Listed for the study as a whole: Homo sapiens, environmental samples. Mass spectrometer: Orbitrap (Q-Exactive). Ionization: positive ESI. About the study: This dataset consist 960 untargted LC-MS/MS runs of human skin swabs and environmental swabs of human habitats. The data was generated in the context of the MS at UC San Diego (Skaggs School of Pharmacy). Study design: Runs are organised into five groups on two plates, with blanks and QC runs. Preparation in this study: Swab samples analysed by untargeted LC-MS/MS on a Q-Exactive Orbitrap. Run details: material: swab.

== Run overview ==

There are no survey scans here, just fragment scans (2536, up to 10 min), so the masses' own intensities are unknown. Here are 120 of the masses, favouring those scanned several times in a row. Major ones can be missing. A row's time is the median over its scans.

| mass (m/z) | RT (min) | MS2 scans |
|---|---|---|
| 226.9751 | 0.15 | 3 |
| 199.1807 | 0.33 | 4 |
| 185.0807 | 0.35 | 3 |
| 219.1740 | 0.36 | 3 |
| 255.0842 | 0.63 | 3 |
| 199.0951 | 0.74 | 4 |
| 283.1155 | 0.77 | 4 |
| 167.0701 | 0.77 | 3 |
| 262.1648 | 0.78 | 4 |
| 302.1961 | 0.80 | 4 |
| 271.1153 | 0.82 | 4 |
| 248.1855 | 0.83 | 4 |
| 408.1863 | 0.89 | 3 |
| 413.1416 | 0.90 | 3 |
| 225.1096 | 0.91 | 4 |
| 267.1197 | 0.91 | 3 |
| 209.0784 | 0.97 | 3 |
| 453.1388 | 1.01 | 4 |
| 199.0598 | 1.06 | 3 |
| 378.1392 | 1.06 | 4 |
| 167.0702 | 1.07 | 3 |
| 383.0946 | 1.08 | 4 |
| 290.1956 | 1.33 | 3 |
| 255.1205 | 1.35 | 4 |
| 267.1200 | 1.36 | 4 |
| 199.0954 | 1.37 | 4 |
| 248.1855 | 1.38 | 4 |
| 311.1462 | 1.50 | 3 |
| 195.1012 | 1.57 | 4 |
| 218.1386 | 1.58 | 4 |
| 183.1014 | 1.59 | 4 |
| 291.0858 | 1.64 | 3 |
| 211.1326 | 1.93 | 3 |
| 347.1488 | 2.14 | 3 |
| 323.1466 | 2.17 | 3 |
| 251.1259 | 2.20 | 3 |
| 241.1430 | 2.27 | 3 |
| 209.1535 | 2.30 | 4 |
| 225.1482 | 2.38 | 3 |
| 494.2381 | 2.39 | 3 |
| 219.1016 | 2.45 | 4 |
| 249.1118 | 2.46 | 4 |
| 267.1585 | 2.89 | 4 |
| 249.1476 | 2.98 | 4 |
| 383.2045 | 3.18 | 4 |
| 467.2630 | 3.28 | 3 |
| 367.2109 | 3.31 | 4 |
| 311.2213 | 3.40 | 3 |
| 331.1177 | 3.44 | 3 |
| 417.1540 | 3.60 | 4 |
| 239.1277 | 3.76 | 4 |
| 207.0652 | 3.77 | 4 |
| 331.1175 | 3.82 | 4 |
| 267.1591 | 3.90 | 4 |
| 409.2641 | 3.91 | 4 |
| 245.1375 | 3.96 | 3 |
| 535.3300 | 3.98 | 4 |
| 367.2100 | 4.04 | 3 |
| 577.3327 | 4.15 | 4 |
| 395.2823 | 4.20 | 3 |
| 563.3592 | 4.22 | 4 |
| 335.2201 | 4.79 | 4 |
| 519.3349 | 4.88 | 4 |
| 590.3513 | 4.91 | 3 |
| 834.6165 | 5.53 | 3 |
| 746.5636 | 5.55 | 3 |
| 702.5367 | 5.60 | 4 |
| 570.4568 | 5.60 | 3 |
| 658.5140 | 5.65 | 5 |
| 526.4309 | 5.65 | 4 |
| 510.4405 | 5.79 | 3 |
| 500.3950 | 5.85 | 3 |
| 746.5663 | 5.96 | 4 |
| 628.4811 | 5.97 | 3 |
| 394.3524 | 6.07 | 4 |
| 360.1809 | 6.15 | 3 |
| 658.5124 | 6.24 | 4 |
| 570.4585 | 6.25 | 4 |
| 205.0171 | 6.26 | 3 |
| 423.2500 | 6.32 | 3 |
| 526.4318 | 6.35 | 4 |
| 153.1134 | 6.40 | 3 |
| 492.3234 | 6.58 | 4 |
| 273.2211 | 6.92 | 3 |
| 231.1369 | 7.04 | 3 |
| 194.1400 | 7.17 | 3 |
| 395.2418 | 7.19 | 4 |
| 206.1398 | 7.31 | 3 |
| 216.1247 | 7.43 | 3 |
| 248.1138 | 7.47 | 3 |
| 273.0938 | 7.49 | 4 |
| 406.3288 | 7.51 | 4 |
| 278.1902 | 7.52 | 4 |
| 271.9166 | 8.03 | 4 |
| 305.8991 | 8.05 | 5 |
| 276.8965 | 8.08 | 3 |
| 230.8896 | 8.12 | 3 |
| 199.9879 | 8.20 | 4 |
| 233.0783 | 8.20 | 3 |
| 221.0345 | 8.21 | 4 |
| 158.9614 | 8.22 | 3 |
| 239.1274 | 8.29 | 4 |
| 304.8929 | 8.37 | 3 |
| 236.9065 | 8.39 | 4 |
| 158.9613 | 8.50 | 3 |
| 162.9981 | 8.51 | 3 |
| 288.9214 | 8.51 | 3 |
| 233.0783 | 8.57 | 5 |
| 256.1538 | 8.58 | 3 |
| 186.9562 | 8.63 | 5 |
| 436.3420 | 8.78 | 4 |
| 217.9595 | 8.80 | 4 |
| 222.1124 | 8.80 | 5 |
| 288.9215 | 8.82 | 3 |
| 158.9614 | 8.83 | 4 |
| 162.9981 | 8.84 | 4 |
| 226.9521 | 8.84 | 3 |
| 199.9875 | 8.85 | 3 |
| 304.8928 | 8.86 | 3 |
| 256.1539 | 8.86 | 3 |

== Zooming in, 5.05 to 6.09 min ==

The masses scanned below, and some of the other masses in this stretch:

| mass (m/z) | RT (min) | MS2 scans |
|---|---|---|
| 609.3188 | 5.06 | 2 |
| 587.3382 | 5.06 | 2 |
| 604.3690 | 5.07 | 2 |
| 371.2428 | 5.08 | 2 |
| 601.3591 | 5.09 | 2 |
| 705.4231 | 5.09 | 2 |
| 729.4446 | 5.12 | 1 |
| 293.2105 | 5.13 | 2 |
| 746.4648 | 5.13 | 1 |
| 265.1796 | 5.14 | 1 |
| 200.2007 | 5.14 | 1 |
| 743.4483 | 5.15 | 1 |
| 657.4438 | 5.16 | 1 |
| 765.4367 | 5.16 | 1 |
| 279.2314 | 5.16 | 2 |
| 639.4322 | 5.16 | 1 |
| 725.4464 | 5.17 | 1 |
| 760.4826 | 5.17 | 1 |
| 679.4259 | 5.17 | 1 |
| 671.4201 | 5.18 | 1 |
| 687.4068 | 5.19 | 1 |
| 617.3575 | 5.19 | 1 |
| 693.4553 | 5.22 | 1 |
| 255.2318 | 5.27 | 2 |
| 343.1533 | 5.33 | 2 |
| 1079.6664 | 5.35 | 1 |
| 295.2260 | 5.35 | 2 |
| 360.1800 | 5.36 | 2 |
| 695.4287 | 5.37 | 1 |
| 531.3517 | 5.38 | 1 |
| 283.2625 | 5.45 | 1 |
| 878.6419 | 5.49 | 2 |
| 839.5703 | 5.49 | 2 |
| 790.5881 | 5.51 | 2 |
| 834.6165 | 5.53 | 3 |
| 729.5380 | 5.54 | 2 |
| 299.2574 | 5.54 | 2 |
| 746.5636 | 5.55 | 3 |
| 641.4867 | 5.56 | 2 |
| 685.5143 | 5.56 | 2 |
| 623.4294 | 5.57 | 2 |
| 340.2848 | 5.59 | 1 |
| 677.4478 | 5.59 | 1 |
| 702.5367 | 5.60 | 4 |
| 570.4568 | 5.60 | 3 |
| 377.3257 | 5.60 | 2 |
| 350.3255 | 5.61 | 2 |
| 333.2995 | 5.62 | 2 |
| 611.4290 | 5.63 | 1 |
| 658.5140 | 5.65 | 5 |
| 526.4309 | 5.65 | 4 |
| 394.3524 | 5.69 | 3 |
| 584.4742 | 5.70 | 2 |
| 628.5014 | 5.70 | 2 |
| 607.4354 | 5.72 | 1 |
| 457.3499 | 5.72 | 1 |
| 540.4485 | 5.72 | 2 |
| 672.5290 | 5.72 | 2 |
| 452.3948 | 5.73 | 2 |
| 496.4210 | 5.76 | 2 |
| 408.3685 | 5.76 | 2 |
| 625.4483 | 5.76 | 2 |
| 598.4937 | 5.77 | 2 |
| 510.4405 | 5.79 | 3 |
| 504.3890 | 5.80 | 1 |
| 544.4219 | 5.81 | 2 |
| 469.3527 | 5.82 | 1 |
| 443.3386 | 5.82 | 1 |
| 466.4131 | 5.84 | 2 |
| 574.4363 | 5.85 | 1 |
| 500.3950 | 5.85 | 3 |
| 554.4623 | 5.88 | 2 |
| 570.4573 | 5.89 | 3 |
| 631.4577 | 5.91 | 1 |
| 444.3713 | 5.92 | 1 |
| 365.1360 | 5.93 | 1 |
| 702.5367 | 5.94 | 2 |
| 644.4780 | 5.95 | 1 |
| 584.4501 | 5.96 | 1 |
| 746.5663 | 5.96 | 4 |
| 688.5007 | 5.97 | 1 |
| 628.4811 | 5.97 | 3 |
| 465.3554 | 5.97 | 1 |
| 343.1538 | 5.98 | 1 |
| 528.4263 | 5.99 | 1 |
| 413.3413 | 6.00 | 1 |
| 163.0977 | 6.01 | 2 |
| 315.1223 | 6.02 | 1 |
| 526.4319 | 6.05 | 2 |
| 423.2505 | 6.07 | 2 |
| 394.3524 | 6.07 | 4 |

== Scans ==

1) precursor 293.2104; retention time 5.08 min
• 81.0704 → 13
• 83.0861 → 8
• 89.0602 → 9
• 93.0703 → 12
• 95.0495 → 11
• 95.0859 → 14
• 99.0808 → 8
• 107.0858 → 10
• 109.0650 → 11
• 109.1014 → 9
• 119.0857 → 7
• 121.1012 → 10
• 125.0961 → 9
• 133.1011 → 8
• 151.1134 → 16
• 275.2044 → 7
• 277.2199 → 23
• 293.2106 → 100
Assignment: The ion is C18H29O3+. Likely class: Fatty Acyls.
Annotated peaks:
- m/z 293.2106 C18H29O3+ (precursor)
- m/z 119.0857 C9H11+ (C9H18O3 lost)
- m/z 109.1014 C8H13+ (C10H16O3 lost)
- m/z 109.0650 C7H9O+ (C11H20O2 lost)
- m/z 107.0858 C8H11+ (C10H18O3 lost)
- m/z 99.0808 C6H11O+ (C12H18O2 lost)
- m/z 95.0859 C7H11+ (C11H18O3 lost)
- m/z 95.0495 C6H7O+ (C12H22O2 lost)
- m/z 93.0703 C7H9+
- m/z 83.0861 C6H11+
- m/z 81.0704 C6H9+

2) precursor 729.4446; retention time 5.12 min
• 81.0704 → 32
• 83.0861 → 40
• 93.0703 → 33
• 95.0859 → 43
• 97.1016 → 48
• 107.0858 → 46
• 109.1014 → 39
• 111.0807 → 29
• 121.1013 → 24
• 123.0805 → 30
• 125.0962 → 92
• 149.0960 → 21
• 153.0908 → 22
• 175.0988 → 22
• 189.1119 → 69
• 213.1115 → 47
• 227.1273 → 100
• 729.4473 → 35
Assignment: Fragments with one fitting formula: 111.0807 C7H11O+, 109.1014 C8H13+, 107.0858 C8H11+, 97.1016 C7H13+, 95.0859 C7H11+, 93.0703 C7H9+, 83.0861 C6H11+, 81.0704 C6H9+. Formula: undetermined. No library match.

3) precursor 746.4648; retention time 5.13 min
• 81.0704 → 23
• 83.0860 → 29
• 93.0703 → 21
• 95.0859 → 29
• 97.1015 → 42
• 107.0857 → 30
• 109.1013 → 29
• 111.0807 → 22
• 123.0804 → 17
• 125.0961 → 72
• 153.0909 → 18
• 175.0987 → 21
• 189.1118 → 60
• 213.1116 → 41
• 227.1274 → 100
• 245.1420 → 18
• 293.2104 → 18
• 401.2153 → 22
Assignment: Fragments with one fitting formula: 111.0807 C7H11O+, 109.1013 C8H13+, 107.0857 C8H11+, 97.1015 C7H13+, 95.0859 C7H11+, 93.0703 C7H9+, 83.0860 C6H11+, 81.0704 C6H9+. Formula candidates: C38H68NO13+ 0.10. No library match.

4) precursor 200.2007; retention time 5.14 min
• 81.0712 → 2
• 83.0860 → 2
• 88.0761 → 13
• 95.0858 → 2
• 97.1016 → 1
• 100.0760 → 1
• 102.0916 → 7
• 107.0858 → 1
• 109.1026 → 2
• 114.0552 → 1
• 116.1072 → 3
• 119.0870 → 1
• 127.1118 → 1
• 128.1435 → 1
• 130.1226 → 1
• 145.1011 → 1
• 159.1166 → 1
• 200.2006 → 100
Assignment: Likely Dodecanamide, CCCCCCCCCCCC(N)=O or a close isomer (C12H25NO, [M+H]+).
Annotated peaks:
- m/z 200.2006 C12H26NO+ (precursor)
- m/z 130.1226 C7H16NO+ (C5H10 lost)
- m/z 128.1435 C8H18N+ (C4H8O lost)
- m/z 127.1118 C8H15O+ (C4H11N lost)
- m/z 116.1072 C6H14NO+ (C6H12 lost)
- m/z 107.0858 C8H11+
- m/z 102.0916 C5H12NO+ (C7H14 lost)
- m/z 100.0760 C5H10NO+ (C7H16 lost)
- m/z 97.1016 C7H13+ (C5H13NO lost)
- m/z 95.0858 C7H11+
- m/z 88.0761 C4H10NO+ (C8H16 lost)
- m/z 83.0860 C6H11+ (C6H15NO lost)

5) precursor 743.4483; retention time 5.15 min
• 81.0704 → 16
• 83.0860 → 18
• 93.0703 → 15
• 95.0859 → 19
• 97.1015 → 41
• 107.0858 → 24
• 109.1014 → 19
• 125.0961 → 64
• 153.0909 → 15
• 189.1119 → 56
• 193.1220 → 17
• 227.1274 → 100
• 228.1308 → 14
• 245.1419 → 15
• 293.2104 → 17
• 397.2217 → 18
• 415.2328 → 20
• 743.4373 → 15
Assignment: Fragments with one fitting formula: 109.1014 C8H13+, 107.0858 C8H11+, 97.1015 C7H13+, 95.0859 C7H11+, 93.0703 C7H9+, 83.0860 C6H11+, 81.0704 C6H9+. Formula: undetermined. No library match.

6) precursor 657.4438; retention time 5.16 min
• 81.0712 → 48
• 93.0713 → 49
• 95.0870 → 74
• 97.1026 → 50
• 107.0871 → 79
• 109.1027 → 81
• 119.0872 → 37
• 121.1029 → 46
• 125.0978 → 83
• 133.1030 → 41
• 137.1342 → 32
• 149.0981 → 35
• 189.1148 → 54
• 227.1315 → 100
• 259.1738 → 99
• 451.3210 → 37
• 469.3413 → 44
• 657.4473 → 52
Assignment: Formula: undetermined. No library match.

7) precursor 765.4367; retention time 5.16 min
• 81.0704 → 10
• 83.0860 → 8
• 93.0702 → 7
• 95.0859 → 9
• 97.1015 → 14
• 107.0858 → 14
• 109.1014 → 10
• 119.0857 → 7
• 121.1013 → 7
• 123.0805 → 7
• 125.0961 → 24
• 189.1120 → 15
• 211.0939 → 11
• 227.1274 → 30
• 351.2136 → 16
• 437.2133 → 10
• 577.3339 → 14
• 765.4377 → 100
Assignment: C39H66NaO13+; most likely C39H66O13 as [M+Na]+. No structure assigned. This scan alone may not settle the call.
Annotated peaks:
- m/z 765.4377 C39H66NaO13+ (precursor)
- m/z 577.3339 C30H50NaO9+ (C9H16O4 lost)
- m/z 437.2133 C21H34NaO8+
- m/z 351.2136 C18H32NaO5+
- m/z 227.1274 C12H19O4+
- m/z 211.0939 C9H16NaO4+
- m/z 189.1120 C9H17O4+
- m/z 119.0857 C9H11+
- m/z 109.1014 C8H13+
- m/z 107.0858 C8H11+
- m/z 97.1015 C7H13+
- m/z 95.0859 C7H11+
- m/z 93.0702 C7H9+
- m/z 83.0860 C6H11+
- m/z 81.0704 C6H9+

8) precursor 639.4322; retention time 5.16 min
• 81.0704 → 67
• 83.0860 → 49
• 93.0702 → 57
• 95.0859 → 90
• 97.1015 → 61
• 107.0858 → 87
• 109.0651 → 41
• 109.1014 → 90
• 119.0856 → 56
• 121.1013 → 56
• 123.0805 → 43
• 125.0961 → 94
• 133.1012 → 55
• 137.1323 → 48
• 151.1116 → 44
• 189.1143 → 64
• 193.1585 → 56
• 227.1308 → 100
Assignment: Formula candidates: C33H59N4O8+ 0.75. The first would be C33H58N4O8 as [M+H]+. Assuming C33H59N4O8+: assigned ions: 193.1585 C13H21O+, 189.1143 C10H13N4+, 151.1116 C10H15O+, 137.1323 C10H17+, 119.0856 C9H11+, 109.1014 C8H13+, 109.0651 C7H9O+, 107.0858 C8H11+, 97.1015 C7H13+, 95.0859 C7H11+, 93.0702 C7H9+, 83.0860 C6H11+, 81.0704 C6H9+. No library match.

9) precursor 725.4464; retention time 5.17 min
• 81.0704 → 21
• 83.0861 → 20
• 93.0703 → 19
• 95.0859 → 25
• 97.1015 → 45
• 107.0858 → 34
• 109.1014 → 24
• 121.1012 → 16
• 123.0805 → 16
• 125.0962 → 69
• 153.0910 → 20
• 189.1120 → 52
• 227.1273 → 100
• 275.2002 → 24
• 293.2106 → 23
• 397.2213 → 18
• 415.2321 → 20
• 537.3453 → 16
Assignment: Appears at about the same time as scan 7, and together they fit one molecule, C39H66O13, as [M+Na]+ there and [M+H-H2O]+ here. From this scan alone: Formula candidates: C39H65O12+ 0.88. The first would be C39H64O12 as [M+H]+. Assuming C39H65O12+: fragment formulas: 415.2321 C21H35O8+, 397.2213 C21H33O7+, 293.2106 C18H29O3+, 275.2002 C18H27O2+, 227.1273 C12H19O4+, 189.1120 C9H17O4+, 109.1014 C8H13+, 107.0858 C8H11+, 97.1015 C7H13+, 95.0859 C7H11+, 93.0703 C7H9+, 83.0861 C6H11+, 81.0704 C6H9+. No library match.

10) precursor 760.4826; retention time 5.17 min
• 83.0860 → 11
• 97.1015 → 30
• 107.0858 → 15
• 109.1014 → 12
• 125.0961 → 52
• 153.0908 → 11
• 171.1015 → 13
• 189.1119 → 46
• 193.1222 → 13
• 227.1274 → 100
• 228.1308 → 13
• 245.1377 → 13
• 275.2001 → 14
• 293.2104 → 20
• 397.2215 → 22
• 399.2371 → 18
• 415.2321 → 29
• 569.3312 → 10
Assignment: Comes out with scan 7, and the two masses fit one molecule, C39H66O13, as [M+Na]+ there and [M+NH4]+ here. That would make the ion C39H70NO13+.
Annotated peaks:
- m/z 569.3312 C30H49O10+ (C9H21NO3 lost)
- m/z 415.2321 C21H35O8+
- m/z 399.2371 C21H35O7+
- m/z 397.2215 C21H33O7+
- m/z 293.2104 C18H29O3+
- m/z 275.2001 C18H27O2+
- m/z 245.1377 C12H21O5+
- m/z 227.1274 C12H19O4+
- m/z 193.1222 C12H17O2+
- m/z 189.1119 C9H17O4+
- m/z 171.1015 C9H15O3+
- m/z 109.1014 C8H13+
- m/z 107.0858 C8H11+
- m/z 97.1015 C7H13+
- m/z 83.0860 C6H11+

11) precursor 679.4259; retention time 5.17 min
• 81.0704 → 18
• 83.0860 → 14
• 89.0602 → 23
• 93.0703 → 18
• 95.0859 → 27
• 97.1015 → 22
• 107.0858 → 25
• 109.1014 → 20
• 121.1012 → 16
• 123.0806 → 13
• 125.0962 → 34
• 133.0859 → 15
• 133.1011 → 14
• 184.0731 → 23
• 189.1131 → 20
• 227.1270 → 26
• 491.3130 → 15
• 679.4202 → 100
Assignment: Fragments with one fitting formula: 109.1014 C8H13+, 107.0858 C8H11+, 97.1015 C7H13+, 95.0859 C7H11+, 93.0703 C7H9+, 89.0602 C4H9O2+, 83.0860 C6H11+, 81.0704 C6H9+. Commonly read as 89.0602 (polyethylene glycol unit), though other structures fit. Formula: undetermined. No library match.

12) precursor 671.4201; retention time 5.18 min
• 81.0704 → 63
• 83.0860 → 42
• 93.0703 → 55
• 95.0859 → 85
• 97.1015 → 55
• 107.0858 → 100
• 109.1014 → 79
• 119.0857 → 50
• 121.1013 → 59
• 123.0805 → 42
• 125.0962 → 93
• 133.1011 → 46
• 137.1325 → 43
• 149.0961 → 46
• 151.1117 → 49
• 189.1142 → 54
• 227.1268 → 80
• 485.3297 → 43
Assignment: Fragments with one fitting formula: 151.1117 C10H15O+, 137.1325 C10H17+, 119.0857 C9H11+, 109.1014 C8H13+, 107.0858 C8H11+, 97.1015 C7H13+, 95.0859 C7H11+, 93.0703 C7H9+, 83.0860 C6H11+, 81.0704 C6H9+. Formula: undetermined. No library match.

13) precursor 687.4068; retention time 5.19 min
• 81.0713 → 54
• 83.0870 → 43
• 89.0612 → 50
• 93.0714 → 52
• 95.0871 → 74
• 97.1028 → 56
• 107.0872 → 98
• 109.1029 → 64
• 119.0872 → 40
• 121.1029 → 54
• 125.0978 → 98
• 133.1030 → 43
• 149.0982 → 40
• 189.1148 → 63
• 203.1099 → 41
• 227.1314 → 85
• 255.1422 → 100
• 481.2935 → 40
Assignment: Formula: undetermined. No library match.

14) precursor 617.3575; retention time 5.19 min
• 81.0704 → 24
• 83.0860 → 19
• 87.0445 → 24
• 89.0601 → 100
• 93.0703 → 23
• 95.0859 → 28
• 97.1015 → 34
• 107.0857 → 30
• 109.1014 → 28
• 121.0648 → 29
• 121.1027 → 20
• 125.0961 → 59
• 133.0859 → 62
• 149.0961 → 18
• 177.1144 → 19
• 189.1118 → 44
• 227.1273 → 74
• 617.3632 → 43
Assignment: Fragments with one fitting formula: 121.0648 C8H9O+, 109.1014 C8H13+, 107.0857 C8H11+, 97.1015 C7H13+, 95.0859 C7H11+, 93.0703 C7H9+, 89.0601 C4H9O2+, 87.0445 C4H7O2+, 83.0860 C6H11+, 81.0704 C6H9+. Commonly read as 89.0601 (polyethylene glycol unit), though other structures fit. Formula: undetermined. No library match.

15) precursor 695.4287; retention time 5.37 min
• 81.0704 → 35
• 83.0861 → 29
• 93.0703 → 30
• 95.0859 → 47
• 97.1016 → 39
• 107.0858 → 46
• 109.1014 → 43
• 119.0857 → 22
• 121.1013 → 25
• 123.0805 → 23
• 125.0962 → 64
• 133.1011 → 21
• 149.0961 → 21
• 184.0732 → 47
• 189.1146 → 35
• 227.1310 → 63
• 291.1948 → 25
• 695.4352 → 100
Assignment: Fragments with one fitting formula: 119.0857 C9H11+, 109.1014 C8H13+, 107.0858 C8H11+, 97.1016 C7H13+, 95.0859 C7H11+, 93.0703 C7H9+, 83.0861 C6H11+, 81.0704 C6H9+. Formula: undetermined. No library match.

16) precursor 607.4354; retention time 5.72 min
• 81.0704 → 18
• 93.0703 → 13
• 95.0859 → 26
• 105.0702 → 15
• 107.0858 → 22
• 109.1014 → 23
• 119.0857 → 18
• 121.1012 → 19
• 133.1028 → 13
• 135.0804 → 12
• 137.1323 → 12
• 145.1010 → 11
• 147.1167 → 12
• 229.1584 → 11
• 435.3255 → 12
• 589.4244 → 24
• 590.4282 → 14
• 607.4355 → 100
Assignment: Best ion formula, uncertain: C39H59O5+. Another ion of the same compound would help confirm this.
Annotated peaks:
- m/z 607.4355 C39H59O5+ (precursor)
- m/z 589.4244 C39H57O4+ (H2O lost)
- m/z 435.3255 C30H43O2+ (C9H16O3 lost)
- m/z 229.1584 C16H21O+
- m/z 147.1167 C11H15+
- m/z 145.1010 C11H13+
- m/z 137.1323 C10H17+
- m/z 119.0857 C9H11+
- m/z 109.1014 C8H13+
- m/z 107.0858 C8H11+
- m/z 105.0702 C8H9+
- m/z 95.0859 C7H11+
- m/z 93.0703 C7H9+
- m/z 81.0704 C6H9+

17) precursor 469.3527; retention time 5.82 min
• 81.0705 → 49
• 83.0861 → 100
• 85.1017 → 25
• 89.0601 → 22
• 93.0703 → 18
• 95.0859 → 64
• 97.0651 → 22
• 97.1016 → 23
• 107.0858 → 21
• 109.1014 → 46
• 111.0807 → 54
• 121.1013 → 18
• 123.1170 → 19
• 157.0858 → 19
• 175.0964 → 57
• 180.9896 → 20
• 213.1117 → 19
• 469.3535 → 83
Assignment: Best ion formula, uncertain: C27H49O6+.
Annotated peaks:
- m/z 469.3535 C27H49O6+ (precursor)
- m/z 213.1117 C11H17O4+
- m/z 175.0964 C8H15O4+
- m/z 157.0858 C8H13O3+
- m/z 123.1170 C9H15+
- m/z 111.0807 C7H11O+
- m/z 109.1014 C8H13+
- m/z 107.0858 C8H11+
- m/z 97.1016 C7H13+
- m/z 97.0651 C6H9O+
- m/z 95.0859 C7H11+
- m/z 93.0703 C7H9+
- m/z 85.1017 C6H13+
- m/z 83.0861 C6H11+
- m/z 81.0705 C6H9+

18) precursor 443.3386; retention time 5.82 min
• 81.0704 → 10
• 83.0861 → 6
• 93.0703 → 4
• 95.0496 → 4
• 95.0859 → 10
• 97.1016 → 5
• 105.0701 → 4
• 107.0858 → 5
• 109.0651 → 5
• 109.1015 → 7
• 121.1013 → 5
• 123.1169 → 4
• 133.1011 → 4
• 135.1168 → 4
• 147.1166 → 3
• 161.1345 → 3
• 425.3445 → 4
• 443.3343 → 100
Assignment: C25H47O6+ fits the precursor's mass; [M+H]+ of C25H46O6. Structure not assigned.
Annotated peaks:
- m/z 443.3343 C25H47O6+ (precursor)
- m/z 147.1166 C11H15+
- m/z 135.1168 C10H15+
- m/z 123.1169 C9H15+
- m/z 109.1015 C8H13+
- m/z 109.0651 C7H9O+
- m/z 107.0858 C8H11+
- m/z 105.0701 C8H9+
- m/z 97.1016 C7H13+
- m/z 95.0859 C7H11+
- m/z 95.0496 C6H7O+
- m/z 93.0703 C7H9+
- m/z 83.0861 C6H11+
- m/z 81.0704 C6H9+

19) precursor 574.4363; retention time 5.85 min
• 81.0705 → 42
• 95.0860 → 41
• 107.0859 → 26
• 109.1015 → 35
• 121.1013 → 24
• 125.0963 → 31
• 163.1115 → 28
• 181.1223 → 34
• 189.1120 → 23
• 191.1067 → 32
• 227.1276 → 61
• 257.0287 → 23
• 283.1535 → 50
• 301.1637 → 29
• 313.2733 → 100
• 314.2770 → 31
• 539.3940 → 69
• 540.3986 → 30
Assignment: Fragments with one fitting formula: 109.1015 C8H13+, 107.0859 C8H11+, 95.0860 C7H11+, 81.0705 C6H9+. Formula: undetermined. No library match.

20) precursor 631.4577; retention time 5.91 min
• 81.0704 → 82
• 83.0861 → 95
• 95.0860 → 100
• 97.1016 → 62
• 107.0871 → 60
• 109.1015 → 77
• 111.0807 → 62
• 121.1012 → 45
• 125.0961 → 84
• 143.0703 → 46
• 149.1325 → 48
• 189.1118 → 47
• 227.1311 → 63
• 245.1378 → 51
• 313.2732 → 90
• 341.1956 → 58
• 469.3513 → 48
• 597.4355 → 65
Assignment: Fragments with one fitting formula: 149.1325 C11H17+, 143.0703 C7H11O3+, 111.0807 C7H11O+, 109.1015 C8H13+, 97.1016 C7H13+, 95.0860 C7H11+, 83.0861 C6H11+, 81.0704 C6H9+. Formula: undetermined. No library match.

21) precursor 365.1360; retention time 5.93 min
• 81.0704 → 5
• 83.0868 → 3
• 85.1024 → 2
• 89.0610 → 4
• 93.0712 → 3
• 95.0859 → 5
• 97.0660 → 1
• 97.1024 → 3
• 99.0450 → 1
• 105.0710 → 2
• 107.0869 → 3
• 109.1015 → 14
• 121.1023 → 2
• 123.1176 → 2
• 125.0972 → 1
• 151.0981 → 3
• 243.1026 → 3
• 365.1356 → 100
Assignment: Best ion formula, uncertain: C20H22NaO5+.
Annotated peaks:
- m/z 365.1356 C20H22NaO5+ (precursor)
- m/z 243.1026 C15H15O3+ (C5H7NaO2 lost)
- m/z 123.1176 C9H15+
- m/z 109.1015 C8H13+
- m/z 99.0450 C5H7O2+
- m/z 95.0859 C7H11+
- m/z 81.0704 C6H9+

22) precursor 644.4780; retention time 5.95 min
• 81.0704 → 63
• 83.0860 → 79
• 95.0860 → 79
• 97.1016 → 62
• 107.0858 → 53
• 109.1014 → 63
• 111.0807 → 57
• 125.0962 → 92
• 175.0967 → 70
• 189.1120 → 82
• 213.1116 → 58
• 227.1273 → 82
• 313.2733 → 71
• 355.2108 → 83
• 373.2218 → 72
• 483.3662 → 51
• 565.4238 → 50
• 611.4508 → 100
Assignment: Fragments with one fitting formula: 111.0807 C7H11O+, 109.1014 C8H13+, 107.0858 C8H11+, 97.1016 C7H13+, 95.0860 C7H11+, 83.0860 C6H11+, 81.0704 C6H9+. Formula: undetermined. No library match.

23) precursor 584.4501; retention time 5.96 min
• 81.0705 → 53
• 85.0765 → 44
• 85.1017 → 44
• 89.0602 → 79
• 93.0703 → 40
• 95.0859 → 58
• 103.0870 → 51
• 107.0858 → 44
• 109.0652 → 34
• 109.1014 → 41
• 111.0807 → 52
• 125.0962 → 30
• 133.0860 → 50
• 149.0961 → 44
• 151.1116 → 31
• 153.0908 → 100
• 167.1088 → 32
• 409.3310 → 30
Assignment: The ion is C33H62NO7+.
Annotated peaks:
- m/z 409.3310 C25H45O4+ (C8H17NO3 lost)
- m/z 151.1116 C10H15O+
- m/z 111.0807 C7H11O+
- m/z 109.1014 C8H13+
- m/z 109.0652 C7H9O+
- m/z 107.0858 C8H11+
- m/z 95.0859 C7H11+
- m/z 93.0703 C7H9+
- m/z 85.1017 C6H13+
- m/z 81.0705 C6H9+

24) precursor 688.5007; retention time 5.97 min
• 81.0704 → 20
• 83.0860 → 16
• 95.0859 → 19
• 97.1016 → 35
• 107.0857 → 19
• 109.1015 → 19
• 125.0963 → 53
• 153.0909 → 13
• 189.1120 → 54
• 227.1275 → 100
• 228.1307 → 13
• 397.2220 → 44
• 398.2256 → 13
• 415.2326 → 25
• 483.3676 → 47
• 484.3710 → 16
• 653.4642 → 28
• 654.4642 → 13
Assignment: Best ion formula, uncertain: C37H70NO10+.
Annotated peaks:
- m/z 653.4642 C37H65O9+ (H2O + NH3 lost)
- m/z 483.3676 C28H51O6+
- m/z 415.2326 C21H35O8+
- m/z 227.1275 C12H19O4+
- m/z 189.1120 C9H17O4+
- m/z 109.1015 C8H13+
- m/z 107.0857 C8H11+
- m/z 97.1016 C7H13+
- m/z 95.0859 C7H11+
- m/z 83.0860 C6H11+
- m/z 81.0704 C6H9+

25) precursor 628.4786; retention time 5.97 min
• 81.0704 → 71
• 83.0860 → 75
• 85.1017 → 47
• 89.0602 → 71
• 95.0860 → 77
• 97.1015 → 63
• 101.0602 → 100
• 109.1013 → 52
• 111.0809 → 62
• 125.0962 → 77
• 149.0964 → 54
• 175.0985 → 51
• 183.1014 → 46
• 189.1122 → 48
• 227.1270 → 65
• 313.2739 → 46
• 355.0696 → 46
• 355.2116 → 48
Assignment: Best ion formula, uncertain: C35H66NO8+. This scan alone may not settle the call.
Annotated peaks:
- m/z 355.2116 C19H31O6+
- m/z 313.2739 C19H37O3+
- m/z 227.1270 C12H19O4+
- m/z 189.1122 C9H17O4+
- m/z 183.1014 C10H15O3+
- m/z 175.0985 C11H13NO+•
- m/z 111.0809 C7H11O+
- m/z 109.1013 C8H13+
- m/z 101.0602 C5H9O2+
- m/z 97.1015 C7H13+
- m/z 95.0860 C7H11+
- m/z 85.1017 C6H13+
- m/z 83.0860 C6H11+
- m/z 81.0704 C6H9+

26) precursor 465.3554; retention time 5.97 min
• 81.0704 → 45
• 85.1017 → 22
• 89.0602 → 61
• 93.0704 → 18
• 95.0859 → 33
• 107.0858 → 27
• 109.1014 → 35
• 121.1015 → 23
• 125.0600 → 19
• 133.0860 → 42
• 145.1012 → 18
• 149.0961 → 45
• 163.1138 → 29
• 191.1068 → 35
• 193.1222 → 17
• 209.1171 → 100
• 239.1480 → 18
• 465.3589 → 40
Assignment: Fragments with one fitting formula: 145.1012 C11H13+, 125.0600 C7H9O2+, 109.1014 C8H13+, 107.0858 C8H11+, 95.0859 C7H11+, 93.0704 C7H9+, 89.0602 C4H9O2+, 85.1017 C6H13+, 81.0704 C6H9+. Commonly read as 89.0602 (polyethylene glycol unit), though other structures fit. Formula: undetermined. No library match.

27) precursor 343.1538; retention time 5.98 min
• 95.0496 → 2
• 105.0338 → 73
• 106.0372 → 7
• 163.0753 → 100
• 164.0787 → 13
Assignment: Tentatively Di(propylene glycol) dibenzoate, CC(COCC(C)OC(=O)c1ccccc1)OC(=O)c1ccccc1 (C20H22O5, [M+H]+). Likely class: Benzene and substituted derivatives.
Ranked candidates for C20H22O5 [M+H]+:
- Di(propylene glycol) dibenzoate, CC(COCC(C)OC(=O)c1ccccc1)OC(=O)c1ccccc1 0.61
- 2-(2-benzoyloxypropoxy)propyl benzoate, CC(COC(=O)c1ccccc1)OCC(C)OC(=O)c1ccccc1 0.11
- 3-(3-benzoyloxypropoxy)propyl benzoate, O=C(OCCCOCCCOC(=O)c1ccccc1)c1ccccc1 0.10
- 2-(1-benzoyloxypropan-2-yloxy)propyl benzoate, CC(COC(=O)c1ccccc1)OC(C)COC(=O)c1ccccc1 0.09
- something else 0.09
Annotated peaks:
- m/z 163.0753 C10H11O2+ (C10H12O3 lost)
- m/z 105.0338 C7H5O+

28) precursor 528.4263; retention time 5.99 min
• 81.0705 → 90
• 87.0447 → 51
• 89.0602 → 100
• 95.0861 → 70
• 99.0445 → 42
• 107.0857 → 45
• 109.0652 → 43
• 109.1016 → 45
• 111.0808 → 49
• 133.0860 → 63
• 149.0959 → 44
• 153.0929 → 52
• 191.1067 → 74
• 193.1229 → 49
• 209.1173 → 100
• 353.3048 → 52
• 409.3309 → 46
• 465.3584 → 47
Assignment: Ion C30H58NO6+; neutral C30H57NO6, RDBE 3; structure open.
Annotated peaks:
- m/z 465.3584 C28H49O5+
- m/z 409.3309 C25H45O4+ (C5H13NO2 lost)
- m/z 353.3048 C22H41O3+ (C8H17NO3 lost)
- m/z 209.1173 C12H17O3+
- m/z 193.1229 C12H17O2+
- m/z 191.1067 C12H15O2+
- m/z 111.0808 C7H11O+
- m/z 109.1016 C8H13+
- m/z 109.0652 C7H9O+
- m/z 107.0857 C8H11+
- m/z 99.0445 C5H7O2+
- m/z 95.0861 C7H11+
- m/z 87.0447 C4H7O2+
- m/z 81.0705 C6H9+

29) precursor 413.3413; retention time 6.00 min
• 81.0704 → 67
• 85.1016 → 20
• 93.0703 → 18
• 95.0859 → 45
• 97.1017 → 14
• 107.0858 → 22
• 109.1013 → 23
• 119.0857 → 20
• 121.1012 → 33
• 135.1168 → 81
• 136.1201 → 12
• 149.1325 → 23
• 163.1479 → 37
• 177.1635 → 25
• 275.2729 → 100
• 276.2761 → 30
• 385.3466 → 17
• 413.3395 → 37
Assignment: The ion is C28H45O2+.
Annotated peaks:
- m/z 413.3395 C28H45O2+ (precursor)
- m/z 385.3466 C27H45O+ (CO lost)
- m/z 275.2729 C20H35+ (C8H10O2 lost)
- m/z 177.1635 C13H21+
- m/z 163.1479 C12H19+
- m/z 149.1325 C11H17+
- m/z 135.1168 C10H15+
- m/z 119.0857 C9H11+
- m/z 109.1013 C8H13+
- m/z 107.0858 C8H11+
- m/z 97.1017 C7H13+
- m/z 95.0859 C7H11+
- m/z 93.0703 C7H9+
- m/z 85.1016 C6H13+
- m/z 81.0704 C6H9+

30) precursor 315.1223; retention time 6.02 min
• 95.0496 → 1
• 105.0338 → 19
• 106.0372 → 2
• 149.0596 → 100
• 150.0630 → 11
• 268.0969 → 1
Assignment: Likely Diethylene glycol dibenzoate, O=C(OCCOCCOC(=O)c1ccccc1)c1ccccc1 or a close isomer (C18H18O5, [M+H]+).
Ranked candidates for C18H18O5 [M+H]+:
- Diethylene glycol dibenzoate, O=C(OCCOCCOC(=O)c1ccccc1)c1ccccc1 0.42
- something else 0.58
Annotated peaks:
- m/z 149.0596 C9H9O2+ (C9H10O3 lost)
- m/z 105.0338 C7H5O+

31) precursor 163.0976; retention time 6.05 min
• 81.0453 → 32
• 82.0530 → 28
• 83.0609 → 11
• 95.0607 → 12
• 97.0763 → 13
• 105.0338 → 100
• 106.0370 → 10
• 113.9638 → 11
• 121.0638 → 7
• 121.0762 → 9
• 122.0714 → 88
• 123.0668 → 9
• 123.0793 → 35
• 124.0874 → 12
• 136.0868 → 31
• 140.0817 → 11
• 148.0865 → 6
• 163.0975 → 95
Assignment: The ion is C8H11N4+.
Annotated peaks:
- m/z 163.0975 C8H11N4+ (precursor)
- m/z 136.0868 C7H10N3+ (HCN lost)
- m/z 124.0874 C6H10N3+ (C2HN lost)
- m/z 122.0714 C6H8N3+ (C2H3N lost)
- m/z 121.0762 C7H9N2+ (CH2N2 lost)
- m/z 97.0763 C5H9N2+ (C3H2N2 lost)
- m/z 95.0607 C5H7N2+ (C3H4N2 lost)
- m/z 83.0609 C4H7N2+ (C4H4N2 lost)
- m/z 81.0453 C4H5N2+ (C4H6N2 lost)

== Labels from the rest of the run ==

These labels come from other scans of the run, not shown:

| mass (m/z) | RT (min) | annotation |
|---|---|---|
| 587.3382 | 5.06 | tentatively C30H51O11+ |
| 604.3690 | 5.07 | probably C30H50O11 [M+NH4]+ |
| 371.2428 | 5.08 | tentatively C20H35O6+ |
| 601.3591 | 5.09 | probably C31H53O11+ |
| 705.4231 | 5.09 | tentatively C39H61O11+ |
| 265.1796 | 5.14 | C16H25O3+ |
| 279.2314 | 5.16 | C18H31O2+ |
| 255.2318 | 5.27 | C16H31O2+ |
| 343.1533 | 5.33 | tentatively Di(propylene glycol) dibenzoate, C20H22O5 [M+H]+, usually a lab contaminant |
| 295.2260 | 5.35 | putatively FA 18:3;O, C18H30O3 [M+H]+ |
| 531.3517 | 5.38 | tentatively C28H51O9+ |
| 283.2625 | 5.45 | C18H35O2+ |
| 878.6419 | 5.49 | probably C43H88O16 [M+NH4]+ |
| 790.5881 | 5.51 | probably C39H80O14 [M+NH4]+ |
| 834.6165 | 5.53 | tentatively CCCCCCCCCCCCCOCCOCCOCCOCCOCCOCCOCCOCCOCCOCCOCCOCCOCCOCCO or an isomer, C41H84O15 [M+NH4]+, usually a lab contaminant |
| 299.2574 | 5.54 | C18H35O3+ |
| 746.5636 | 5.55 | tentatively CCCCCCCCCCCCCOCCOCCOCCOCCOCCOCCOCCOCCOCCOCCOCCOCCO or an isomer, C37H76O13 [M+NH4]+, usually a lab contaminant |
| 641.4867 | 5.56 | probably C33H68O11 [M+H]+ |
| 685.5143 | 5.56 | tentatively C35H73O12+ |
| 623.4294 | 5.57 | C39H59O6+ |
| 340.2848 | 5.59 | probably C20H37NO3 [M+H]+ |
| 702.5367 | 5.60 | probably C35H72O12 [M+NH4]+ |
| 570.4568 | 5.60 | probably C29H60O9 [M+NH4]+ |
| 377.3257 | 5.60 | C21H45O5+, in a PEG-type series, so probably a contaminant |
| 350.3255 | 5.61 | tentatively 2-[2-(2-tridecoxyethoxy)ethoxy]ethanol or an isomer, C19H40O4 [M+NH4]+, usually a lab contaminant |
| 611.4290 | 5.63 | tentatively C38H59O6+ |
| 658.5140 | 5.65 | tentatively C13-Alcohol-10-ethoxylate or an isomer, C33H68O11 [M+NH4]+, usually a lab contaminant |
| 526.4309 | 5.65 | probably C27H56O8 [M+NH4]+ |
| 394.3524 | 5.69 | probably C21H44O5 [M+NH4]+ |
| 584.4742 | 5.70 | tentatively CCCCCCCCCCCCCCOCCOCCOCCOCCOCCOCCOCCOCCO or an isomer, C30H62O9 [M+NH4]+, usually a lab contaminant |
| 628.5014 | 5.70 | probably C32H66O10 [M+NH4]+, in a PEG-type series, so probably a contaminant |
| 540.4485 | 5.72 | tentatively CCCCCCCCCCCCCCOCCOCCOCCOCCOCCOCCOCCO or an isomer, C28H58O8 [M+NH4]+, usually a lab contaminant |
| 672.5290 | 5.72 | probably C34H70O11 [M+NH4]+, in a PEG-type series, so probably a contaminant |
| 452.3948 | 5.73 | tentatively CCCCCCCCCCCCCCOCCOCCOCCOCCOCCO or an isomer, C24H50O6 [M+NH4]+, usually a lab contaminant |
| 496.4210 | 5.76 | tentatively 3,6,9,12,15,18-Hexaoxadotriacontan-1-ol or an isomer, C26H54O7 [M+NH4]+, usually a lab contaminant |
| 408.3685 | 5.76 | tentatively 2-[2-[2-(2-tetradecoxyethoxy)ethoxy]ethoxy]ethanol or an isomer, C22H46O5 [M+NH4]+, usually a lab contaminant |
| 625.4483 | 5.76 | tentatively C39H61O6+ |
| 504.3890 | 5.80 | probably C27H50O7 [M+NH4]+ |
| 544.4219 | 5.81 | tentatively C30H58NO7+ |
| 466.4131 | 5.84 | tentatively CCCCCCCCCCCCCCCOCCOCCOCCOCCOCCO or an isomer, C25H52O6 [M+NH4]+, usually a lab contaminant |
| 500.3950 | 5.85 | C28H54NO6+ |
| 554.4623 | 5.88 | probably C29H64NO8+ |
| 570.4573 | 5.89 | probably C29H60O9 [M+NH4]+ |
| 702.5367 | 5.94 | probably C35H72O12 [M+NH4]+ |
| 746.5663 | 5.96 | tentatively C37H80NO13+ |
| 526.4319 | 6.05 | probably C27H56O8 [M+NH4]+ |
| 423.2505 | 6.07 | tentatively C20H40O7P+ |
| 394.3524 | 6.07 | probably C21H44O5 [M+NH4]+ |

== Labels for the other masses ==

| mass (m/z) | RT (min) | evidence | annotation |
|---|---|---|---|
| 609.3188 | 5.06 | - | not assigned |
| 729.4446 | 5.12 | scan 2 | not assigned |
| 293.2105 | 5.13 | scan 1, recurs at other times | C18H29O3+ (perhaps background, or a peak's tail) |
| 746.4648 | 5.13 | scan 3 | not assigned |
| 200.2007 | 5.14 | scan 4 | likely Dodecanamide or an isomer, C12H25NO [M+H]+, usually a lab contaminant |
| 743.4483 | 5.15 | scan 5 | not assigned |
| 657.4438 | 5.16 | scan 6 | not assigned |
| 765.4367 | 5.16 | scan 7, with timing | probably [M+Na]+ of the molecule that gives 760.4826 (C39H66O13) |
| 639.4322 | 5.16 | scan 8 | not assigned |
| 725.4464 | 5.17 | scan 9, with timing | probably [M+H-H2O]+ of the molecule that gives 760.4826 (C39H66O13) |
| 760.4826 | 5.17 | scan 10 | probably C39H66O13 [M+NH4]+ |
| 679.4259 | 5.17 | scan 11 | not assigned |
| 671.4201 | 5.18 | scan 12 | not assigned |
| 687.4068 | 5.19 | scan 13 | not assigned |
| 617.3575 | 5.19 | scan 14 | not assigned |
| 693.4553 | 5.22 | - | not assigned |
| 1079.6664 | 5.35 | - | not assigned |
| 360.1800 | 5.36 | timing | probably [M+NH4]+ of the molecule that gives 343.1533 (tentatively Di(propylene glycol) dibenzoate), usually a lab contaminant |
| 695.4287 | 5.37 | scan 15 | not assigned |
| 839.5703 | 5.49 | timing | probably [M+Na]+ of the molecule that gives 834.6165 (C41H84O15), usually a lab contaminant |
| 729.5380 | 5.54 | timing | probably [M+H]+ of the molecule that gives 746.5636 (C37H76O13), usually a lab contaminant |
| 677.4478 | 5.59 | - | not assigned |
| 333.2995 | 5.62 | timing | probably [M+H]+ of the molecule that gives 350.3255 (tentatively 2-[2-(2-tridecoxyethoxy)ethoxy]ethanol or an isomer), usually a lab contaminant |
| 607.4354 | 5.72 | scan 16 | tentatively C39H59O5+ |
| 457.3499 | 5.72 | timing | probably [M+Na]+ of the molecule that gives 452.3948 (tentatively CCCCCCCCCCCCCCOCCOCCOCCOCCOCCO or an isomer), usually a lab contaminant |
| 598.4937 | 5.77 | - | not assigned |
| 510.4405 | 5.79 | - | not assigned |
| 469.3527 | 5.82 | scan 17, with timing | probably [M+H-H2O]+ of the molecule that gives 504.3890 (C27H50O7) |
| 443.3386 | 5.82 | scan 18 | probably C25H46O6 [M+H]+ |
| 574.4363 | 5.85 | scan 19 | not assigned |
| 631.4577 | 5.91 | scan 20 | not assigned |
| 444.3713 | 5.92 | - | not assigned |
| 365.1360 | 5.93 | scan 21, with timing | probably [M+Na]+ of the molecule that gives 343.1538 (tentatively Di(propylene glycol) dibenzoate), usually a lab contaminant |
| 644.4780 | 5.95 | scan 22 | not assigned |
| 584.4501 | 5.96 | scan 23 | C33H62NO7+ |
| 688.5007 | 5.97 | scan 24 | tentatively C37H70NO10+ |
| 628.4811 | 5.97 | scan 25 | tentatively C35H66NO8+ |
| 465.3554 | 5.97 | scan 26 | not assigned |
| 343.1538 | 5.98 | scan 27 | tentatively Di(propylene glycol) dibenzoate, C20H22O5 [M+H]+, usually a lab contaminant |
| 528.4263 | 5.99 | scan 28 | C30H58NO6+ |
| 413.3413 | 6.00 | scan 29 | C28H45O2+ |
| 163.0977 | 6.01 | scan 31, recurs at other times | C8H11N4+ (perhaps background, or a peak's tail) |
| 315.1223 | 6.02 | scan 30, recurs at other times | likely Diethylene glycol dibenzoate or an isomer, C18H18O5 [M+H]+, usually a lab contaminant (perhaps background, or a peak's tail) |

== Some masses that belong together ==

- At 5.17 min, 3 masses probably come from one molecule, C39H66O13: 760.4826 [M+NH4]+, 765.4367 [M+Na]+ and 725.4464 [M+H-H2O]+.
- At 5.33 min, 2 masses probably come from one molecule, tentatively Di(propylene glycol) dibenzoate (C20H22O5), usually a lab contaminant: 343.1533 [M+H]+ and 360.1800 [M+NH4]+.
- At 5.53 min, 2 masses probably come from one molecule, tentatively CCCCCCCCCCCCCOCCOCCOCCOCCOCCOCCOCCOCCOCCOCCOCCOCCOCCOCCO or an isomer (C41H84O15), usually a lab contaminant: 834.6165 [M+NH4]+ and 839.5703 [M+Na]+.
- At 5.55 min, 2 masses probably come from one molecule, tentatively CCCCCCCCCCCCCOCCOCCOCCOCCOCCOCCOCCOCCOCCOCCOCCOCCO or an isomer (C37H76O13), usually a lab contaminant: 746.5636 [M+NH4]+ and 729.5380 [M+H]+.
- At 5.61 min, 2 masses probably come from one molecule, tentatively 2-[2-(2-tridecoxyethoxy)ethoxy]ethanol or an isomer (C19H40O4), usually a lab contaminant: 350.3255 [M+NH4]+ and 333.2995 [M+H]+.
- At 5.73 min, 2 masses probably come from one molecule, tentatively CCCCCCCCCCCCCCOCCOCCOCCOCCOCCO or an isomer (C24H50O6), usually a lab contaminant: 452.3948 [M+NH4]+ and 457.3499 [M+Na]+.
- At 5.80 min, 2 masses probably come from one molecule, C27H50O7: 504.3890 [M+NH4]+ and 469.3527 [M+H-H2O]+.
- At 5.98 min, 2 masses probably come from one molecule, tentatively Di(propylene glycol) dibenzoate (C20H22O5), usually a lab contaminant: 343.1538 [M+H]+ and 365.1360 [M+Na]+.